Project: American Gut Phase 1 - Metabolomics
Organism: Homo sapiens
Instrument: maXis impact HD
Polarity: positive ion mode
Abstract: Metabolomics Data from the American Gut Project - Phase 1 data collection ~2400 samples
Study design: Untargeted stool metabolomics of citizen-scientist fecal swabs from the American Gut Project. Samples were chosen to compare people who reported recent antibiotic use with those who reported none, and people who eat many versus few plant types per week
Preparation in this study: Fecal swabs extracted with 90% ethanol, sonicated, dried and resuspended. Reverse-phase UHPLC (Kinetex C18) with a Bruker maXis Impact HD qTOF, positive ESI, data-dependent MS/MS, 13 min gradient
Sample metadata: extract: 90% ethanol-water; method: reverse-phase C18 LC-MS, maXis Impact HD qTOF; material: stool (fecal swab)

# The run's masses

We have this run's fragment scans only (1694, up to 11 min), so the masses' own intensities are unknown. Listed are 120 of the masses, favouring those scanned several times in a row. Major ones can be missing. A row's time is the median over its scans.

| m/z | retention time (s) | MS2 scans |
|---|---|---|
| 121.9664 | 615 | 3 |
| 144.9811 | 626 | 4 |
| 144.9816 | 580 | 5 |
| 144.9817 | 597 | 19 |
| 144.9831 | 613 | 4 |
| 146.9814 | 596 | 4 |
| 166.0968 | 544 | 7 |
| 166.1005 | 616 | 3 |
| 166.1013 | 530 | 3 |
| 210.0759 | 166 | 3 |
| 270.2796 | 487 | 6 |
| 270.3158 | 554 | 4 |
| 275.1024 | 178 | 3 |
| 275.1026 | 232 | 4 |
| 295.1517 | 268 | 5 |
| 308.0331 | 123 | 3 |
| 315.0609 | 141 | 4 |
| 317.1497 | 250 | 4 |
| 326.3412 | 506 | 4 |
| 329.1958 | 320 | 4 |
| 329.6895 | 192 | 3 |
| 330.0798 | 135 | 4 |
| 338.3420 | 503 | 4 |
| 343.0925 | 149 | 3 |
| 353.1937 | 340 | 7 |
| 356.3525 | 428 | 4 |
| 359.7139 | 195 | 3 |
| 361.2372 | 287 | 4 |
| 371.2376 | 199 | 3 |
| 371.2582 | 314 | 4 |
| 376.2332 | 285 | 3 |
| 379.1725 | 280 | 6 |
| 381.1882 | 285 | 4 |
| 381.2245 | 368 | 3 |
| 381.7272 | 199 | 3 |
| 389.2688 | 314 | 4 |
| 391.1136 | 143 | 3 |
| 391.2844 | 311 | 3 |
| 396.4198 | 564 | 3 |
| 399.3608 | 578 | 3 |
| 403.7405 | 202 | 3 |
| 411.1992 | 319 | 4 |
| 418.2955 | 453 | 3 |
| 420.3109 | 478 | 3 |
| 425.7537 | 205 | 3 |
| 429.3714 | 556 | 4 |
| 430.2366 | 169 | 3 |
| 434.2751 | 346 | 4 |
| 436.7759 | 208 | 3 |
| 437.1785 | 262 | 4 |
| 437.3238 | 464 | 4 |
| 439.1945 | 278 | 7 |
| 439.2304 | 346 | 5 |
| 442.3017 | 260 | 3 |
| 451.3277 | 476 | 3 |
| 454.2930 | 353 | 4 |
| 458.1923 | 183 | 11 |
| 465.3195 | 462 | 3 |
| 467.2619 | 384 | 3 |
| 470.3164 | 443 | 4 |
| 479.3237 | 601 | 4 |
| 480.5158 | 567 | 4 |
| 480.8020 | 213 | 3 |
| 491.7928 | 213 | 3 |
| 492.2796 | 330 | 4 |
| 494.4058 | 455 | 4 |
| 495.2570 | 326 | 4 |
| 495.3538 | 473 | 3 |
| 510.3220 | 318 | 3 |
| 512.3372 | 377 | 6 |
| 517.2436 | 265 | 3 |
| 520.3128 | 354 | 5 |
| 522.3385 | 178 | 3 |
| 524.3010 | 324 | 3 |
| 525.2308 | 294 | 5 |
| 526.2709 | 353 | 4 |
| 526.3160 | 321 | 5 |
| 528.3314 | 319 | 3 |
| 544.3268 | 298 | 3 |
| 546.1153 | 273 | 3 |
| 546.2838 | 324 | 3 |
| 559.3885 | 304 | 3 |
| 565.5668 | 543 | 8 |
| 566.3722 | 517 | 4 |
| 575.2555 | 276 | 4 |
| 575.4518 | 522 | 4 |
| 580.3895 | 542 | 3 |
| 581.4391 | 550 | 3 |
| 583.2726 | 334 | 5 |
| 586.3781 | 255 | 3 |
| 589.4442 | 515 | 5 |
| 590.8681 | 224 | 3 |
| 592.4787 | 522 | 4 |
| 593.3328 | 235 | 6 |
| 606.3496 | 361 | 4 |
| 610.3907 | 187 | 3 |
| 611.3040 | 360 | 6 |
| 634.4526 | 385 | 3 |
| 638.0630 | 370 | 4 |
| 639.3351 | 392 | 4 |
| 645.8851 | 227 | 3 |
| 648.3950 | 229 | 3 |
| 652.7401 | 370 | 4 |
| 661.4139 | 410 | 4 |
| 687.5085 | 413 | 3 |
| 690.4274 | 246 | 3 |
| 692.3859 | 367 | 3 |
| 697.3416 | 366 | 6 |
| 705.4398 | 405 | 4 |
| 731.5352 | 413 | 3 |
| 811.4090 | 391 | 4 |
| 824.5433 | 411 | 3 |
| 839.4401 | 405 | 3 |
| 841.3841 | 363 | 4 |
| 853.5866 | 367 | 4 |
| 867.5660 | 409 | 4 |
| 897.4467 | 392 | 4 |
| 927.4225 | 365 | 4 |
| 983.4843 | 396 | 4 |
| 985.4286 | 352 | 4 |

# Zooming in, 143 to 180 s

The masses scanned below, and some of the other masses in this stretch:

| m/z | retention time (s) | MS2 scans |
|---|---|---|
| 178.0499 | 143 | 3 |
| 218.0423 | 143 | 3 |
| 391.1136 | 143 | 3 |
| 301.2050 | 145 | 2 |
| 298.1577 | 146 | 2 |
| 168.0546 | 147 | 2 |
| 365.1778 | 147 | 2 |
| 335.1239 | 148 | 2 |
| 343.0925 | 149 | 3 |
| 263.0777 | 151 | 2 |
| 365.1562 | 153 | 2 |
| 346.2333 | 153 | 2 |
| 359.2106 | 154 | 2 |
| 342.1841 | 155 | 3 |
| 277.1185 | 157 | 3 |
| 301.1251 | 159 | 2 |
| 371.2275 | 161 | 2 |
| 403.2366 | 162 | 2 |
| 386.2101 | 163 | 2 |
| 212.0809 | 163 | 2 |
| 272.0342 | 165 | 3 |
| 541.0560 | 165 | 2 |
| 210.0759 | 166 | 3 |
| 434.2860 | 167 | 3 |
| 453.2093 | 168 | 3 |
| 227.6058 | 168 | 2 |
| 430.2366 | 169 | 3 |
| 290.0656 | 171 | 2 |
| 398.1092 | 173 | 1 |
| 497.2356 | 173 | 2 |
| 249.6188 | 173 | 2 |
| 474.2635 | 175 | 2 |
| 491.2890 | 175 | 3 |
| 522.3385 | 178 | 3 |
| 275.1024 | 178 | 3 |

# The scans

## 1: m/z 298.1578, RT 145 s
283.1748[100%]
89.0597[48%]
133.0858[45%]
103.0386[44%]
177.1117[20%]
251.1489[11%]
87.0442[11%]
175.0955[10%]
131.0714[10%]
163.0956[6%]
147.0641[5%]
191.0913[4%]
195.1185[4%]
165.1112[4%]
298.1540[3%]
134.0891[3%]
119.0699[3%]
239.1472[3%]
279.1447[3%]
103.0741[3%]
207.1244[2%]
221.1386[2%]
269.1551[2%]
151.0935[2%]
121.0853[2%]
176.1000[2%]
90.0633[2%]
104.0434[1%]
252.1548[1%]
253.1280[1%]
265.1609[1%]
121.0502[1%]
By mass alone: 89.0597 C4H9O2+, 87.0442 C4H7O2+. Often a marker: 89.0597 (polyethylene glycol unit); isomers are possible.

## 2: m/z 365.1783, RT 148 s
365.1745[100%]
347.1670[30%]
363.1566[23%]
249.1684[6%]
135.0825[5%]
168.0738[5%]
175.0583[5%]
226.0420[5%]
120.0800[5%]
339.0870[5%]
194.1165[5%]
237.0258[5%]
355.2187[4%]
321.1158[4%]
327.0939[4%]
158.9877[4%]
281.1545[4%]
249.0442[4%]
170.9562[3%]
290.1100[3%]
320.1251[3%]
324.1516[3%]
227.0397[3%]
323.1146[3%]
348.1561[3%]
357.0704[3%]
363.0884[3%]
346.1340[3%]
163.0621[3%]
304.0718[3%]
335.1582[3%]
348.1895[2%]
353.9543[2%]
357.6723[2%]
Neutral losses: H2O to 347.1670. By mass alone: 120.0800 C8H10N+. Often a marker: 120.0800 (phenylalanine immonium); isomers are possible.

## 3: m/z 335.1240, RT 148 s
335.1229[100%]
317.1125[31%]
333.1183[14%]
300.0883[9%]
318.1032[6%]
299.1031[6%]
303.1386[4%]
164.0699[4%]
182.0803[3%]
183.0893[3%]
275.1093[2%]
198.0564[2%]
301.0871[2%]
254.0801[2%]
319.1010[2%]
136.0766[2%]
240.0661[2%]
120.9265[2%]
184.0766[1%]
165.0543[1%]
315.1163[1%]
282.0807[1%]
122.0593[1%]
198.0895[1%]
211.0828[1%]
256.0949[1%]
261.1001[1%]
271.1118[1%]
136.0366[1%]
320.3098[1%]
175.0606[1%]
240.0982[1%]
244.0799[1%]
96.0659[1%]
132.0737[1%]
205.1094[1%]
Neutral losses: H2O to 317.1125, 2 H2O to 299.1031.

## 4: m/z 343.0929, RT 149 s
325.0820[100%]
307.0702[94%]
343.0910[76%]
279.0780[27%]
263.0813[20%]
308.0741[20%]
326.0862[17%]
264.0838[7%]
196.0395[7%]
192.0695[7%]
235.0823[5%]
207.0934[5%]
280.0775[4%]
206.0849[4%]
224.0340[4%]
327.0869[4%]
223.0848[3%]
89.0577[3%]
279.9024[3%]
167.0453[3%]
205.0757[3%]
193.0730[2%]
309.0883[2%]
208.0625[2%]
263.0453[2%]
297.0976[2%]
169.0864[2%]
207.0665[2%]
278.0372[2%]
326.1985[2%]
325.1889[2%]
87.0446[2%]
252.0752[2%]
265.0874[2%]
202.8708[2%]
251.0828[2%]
Ion C17H15N2O6+, likely [M+H]+ of C17H14N2O6; structure open. (p = 0.84).
Peak formulas, by exact mass:
343.0910: C17H15N2O6+ precursor
325.0820: C17H13N2O5+ (H2O lost)
307.0702: C17H11N2O4+ (2 H2O lost)
263.0813: C16H11N2O2+ (CH4O4 lost)

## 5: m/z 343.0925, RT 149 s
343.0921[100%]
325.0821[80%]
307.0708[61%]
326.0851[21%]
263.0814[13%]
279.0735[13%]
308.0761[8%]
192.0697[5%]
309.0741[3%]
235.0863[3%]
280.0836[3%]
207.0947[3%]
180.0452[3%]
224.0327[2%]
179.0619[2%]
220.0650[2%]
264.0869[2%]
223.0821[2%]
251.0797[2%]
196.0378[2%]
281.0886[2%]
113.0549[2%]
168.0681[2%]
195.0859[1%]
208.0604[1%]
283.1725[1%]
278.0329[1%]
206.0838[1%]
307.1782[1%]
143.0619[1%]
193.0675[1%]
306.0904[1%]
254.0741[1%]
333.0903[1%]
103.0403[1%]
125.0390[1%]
Ion C17H15N2O6+, likely [M+H]+ of C17H14N2O6; structure open. (p = 0.84).
Peak formulas, by exact mass:
343.0921: C17H15N2O6+ precursor
325.0821: C17H13N2O5+ (H2O lost)
307.0708: C17H11N2O4+ (2 H2O lost)
279.0735: C13H13NO6+•
263.0814: C16H11N2O2+ (CH4O4 lost)
235.0863: C15H11N2O+

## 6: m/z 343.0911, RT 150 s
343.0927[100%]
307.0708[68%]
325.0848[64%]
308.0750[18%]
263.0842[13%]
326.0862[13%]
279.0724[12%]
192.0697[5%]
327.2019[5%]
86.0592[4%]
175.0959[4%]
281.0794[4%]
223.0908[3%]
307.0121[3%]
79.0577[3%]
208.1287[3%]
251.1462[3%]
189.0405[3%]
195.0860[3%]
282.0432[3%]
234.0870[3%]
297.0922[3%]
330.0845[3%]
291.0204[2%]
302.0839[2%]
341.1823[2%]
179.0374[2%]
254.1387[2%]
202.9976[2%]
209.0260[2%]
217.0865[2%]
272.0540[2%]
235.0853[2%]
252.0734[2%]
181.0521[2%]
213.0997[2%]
Neutral losses: 2 H2O to 307.0708. By mass alone: 86.0592 C4H8NO+.

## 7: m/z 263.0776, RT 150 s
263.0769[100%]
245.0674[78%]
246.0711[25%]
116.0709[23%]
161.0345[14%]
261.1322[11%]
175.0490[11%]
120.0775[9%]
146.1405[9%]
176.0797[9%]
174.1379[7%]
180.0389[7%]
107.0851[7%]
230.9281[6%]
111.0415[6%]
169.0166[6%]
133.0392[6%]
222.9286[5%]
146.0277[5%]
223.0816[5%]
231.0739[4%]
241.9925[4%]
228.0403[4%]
Neutral losses: H2O to 245.0674. By mass alone: 116.0709 C5H10NO2+, 107.0851 C8H11+.

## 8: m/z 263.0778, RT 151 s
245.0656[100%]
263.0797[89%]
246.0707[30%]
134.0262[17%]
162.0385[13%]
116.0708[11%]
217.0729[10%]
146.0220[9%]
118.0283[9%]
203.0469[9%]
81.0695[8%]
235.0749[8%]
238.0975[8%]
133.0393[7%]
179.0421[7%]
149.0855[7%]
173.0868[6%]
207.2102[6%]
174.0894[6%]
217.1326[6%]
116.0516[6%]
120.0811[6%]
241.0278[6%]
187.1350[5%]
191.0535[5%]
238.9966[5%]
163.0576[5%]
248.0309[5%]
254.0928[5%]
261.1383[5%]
By mass alone: 120.0811 C8H10N+, 116.0708 C5H10NO2+, 81.0695 C6H9+.

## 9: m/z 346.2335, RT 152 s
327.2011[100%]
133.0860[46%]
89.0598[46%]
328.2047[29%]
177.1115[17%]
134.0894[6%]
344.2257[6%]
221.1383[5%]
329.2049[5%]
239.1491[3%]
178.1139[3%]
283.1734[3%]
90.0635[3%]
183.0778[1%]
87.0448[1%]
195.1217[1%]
By mass alone: 89.0598 C4H9O2+. Often a marker: 89.0598 (polyethylene glycol unit); isomers are possible.

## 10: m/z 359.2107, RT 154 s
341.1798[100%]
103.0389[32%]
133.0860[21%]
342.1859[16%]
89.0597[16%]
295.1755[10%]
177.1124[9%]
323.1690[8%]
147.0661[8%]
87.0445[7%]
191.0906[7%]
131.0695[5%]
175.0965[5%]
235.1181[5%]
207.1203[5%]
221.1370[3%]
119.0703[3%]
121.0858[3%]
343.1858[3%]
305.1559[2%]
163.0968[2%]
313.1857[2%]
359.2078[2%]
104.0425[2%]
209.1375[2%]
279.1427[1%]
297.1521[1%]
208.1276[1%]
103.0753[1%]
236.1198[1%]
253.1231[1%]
Reads as magnesium adduct ion (MgC17H35O4S+). (p = 0.81)

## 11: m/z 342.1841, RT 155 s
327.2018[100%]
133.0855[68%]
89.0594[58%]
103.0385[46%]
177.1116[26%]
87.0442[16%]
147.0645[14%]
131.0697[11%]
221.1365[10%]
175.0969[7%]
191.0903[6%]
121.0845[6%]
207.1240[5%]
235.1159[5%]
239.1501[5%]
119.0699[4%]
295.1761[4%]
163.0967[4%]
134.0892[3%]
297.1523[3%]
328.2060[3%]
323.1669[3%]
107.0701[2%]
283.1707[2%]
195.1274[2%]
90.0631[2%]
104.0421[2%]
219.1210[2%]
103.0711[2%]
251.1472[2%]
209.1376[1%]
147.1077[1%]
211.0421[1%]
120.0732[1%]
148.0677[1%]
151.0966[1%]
Reads as magnesium adduct ion (MgC18H28N3S+). (p = 0.64)

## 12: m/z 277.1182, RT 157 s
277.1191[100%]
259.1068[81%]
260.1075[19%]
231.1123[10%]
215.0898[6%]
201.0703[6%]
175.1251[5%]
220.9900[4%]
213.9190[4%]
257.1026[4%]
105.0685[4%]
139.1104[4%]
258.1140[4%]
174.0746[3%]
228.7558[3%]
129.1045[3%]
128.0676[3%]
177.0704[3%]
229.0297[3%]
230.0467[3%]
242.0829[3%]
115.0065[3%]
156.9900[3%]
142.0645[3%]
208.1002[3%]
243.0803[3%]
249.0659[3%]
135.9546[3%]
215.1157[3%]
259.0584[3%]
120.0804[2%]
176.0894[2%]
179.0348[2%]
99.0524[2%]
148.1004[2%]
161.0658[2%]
Ion C14H17N2O4+, likely [M+H]+ of C14H16N2O4; structure open. (p = 0.85).
Peak formulas, by exact mass:
277.1191: C14H17N2O4+ precursor
259.1068: C14H15N2O3+ (H2O lost)
231.1123: C13H15N2O2+ (CH2O2 lost)

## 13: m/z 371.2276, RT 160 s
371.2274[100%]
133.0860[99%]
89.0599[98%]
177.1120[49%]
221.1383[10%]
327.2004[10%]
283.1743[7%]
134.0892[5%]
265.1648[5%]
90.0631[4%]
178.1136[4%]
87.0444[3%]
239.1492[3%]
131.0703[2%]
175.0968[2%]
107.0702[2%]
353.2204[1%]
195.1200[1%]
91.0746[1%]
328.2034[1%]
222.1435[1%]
Composition C16H35O9+; not identified further. (p = 0.99). Likely class: Organooxygen compounds.
Peak formulas, by exact mass:
371.2274: C16H35O9+ precursor
327.2004: C14H31O8+ (C2H4O lost)
283.1743: C12H27O7+ (C4H8O2 lost)
265.1648: C12H25O6+
221.1383: C10H21O5+
177.1120: C8H17O4+
89.0599: C4H9O2+

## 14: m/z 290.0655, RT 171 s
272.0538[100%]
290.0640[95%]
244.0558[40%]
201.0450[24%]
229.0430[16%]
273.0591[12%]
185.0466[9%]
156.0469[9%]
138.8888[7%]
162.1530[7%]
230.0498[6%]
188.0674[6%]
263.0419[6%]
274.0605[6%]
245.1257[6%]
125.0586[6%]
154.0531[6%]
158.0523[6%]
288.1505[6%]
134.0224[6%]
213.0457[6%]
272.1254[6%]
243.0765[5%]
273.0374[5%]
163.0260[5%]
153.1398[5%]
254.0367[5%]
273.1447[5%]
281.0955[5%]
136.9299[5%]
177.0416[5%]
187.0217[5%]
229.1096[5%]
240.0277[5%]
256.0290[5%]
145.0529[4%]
Best ion formula, uncertain: C14H12NO6+. (p = 0.69).
Chance of each structure for C14H13NO7 [M+H-H2O]+:
Narciclasine, O=C1NC2C(=CC(O)C(O)C2O)c2cc3c(c(O)c21)OCO3 0.10
other 0.90
Peak formulas, by exact mass:
290.0640: C14H12NO6+ precursor
273.0374: C14H9O6+ (NH3 lost)
272.0538: C14H10NO5+ (H2O lost)
134.0224: C7H4NO2+

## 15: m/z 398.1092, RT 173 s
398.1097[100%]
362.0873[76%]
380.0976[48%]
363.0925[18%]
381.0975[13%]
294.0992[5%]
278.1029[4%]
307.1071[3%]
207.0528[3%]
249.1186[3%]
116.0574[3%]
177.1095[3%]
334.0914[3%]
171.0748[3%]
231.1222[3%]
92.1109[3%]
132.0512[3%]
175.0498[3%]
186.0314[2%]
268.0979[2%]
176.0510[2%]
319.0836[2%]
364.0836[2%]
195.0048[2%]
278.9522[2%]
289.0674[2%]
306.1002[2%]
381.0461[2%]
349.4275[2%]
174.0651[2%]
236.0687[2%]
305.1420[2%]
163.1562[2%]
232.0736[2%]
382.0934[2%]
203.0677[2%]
Neutral losses: H2O to 380.0976, 2 H2O to 362.0873.

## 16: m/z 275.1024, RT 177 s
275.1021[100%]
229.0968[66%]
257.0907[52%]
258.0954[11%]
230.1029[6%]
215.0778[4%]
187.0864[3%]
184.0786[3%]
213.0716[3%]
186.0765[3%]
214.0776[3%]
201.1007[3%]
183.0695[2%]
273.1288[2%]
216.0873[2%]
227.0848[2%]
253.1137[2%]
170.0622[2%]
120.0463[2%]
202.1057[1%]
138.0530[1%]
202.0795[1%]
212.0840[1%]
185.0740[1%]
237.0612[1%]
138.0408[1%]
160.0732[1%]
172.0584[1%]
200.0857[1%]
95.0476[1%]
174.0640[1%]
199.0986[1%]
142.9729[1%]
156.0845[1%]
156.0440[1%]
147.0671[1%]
Ion C14H15N2O4+, likely [M+H]+ of C14H14N2O4; structure open. (p = 0.93).
Chance of each structure for C14H14N2O4 [M+H]+:
CC(=O)c1[nH]c2c(c1CO)C(=O)C(N1CC1)=C(C)C2=O 0.10
Cn1c(C=CCO)c(O)c2c1C(=O)C=C(N1CC1)C2=O 0.06
other 0.84
Peak formulas, by exact mass:
275.1021: C14H15N2O4+ precursor
257.0907: C14H13N2O3+ (H2O lost)
229.0968: C13H13N2O2+ (CH2O2 lost)
201.1007: C12H13N2O+ (C2H2O3 lost)
187.0864: C11H11N2O+ (C3H4O3 lost)
186.0765: C8H12NO4+ (C6H3N lost)

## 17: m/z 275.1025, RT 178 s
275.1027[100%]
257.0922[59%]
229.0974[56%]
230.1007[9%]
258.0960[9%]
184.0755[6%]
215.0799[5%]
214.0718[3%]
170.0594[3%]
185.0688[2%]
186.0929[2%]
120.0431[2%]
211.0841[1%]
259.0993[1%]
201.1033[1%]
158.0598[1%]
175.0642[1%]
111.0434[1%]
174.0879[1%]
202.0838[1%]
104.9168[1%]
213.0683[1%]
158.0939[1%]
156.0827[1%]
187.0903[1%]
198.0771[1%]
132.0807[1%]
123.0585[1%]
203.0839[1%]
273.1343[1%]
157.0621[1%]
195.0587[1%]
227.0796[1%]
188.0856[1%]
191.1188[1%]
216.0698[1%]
Ion C14H15N2O4+, likely [M+H]+ of C14H14N2O4; structure open. (p = 0.93).
Chance of each structure for C14H14N2O4 [M+H]+:
CC(=O)c1[nH]c2c(c1CO)C(=O)C(N1CC1)=C(C)C2=O 0.10
Cn1c(C=CCO)c(O)c2c1C(=O)C=C(N1CC1)C2=O 0.06
other 0.84
Peak formulas, by exact mass:
275.1027: C14H15N2O4+ precursor
257.0922: C14H13N2O3+ (H2O lost)
229.0974: C13H13N2O2+ (CH2O2 lost)
215.0799: C12H11N2O2+ (C2H4O2 lost)
184.0755: C12H10NO+ (C2H5NO3 lost)
170.0594: C11H8NO+

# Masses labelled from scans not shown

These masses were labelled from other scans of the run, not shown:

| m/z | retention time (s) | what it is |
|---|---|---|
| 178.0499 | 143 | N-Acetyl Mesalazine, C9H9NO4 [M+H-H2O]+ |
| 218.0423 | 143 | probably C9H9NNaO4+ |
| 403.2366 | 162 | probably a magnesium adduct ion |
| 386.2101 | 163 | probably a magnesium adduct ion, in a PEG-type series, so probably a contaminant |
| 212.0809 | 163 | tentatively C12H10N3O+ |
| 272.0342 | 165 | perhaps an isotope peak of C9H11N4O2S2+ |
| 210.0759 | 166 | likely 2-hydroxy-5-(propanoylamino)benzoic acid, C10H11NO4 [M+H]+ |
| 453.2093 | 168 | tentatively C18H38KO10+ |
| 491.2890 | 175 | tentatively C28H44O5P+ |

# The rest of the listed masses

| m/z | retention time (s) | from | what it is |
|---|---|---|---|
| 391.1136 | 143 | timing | probably [2M+H]+ of the molecule that gives 178.0499 (N-Acetyl Mesalazine) |
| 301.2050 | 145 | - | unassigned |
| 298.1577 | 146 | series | probably a PEG-type polymer or detergent, in a series with steps of C2H4O |
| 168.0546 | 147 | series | probably a PEG-type polymer or detergent, in a series with steps of C2H4O |
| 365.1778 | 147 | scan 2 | unassigned |
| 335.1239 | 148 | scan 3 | unassigned |
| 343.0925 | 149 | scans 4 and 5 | probably C17H14N2O6 [M+H]+ |
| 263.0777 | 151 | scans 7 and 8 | unassigned |
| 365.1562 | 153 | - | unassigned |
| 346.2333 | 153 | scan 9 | unassigned |
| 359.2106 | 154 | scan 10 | probably a magnesium adduct ion |
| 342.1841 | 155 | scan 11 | probably a magnesium adduct ion, in a PEG-type series, so probably a contaminant |
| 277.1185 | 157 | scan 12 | probably C14H16N2O4 [M+H]+ |
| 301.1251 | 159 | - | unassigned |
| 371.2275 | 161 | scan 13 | C16H35O9+ |
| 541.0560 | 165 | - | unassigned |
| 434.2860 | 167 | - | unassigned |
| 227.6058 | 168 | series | probably a PEG-type polymer or detergent, in a series with steps of C2H4O |
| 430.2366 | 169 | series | probably a PEG-type polymer or detergent, in a series with steps of C2H4O |
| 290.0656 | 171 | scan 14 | tentatively C14H12NO6+ |
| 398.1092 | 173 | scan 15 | unassigned |
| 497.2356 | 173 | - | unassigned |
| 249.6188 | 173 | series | probably a PEG-type polymer or detergent, in a series with steps of C2H4O |
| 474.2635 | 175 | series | probably a PEG-type polymer or detergent, in a series with steps of C2H4O |
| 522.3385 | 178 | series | probably a PEG-type polymer or detergent, in a series with steps of C2H4O |
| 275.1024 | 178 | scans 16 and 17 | probably C14H14N2O4 [M+H]+ |

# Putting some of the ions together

- At 143 s, 2 masses probably come from one molecule, N-Acetyl Mesalazine (C9H9NO4): 178.0499 [M+H-H2O]+ and 391.1136 [2M+H]+.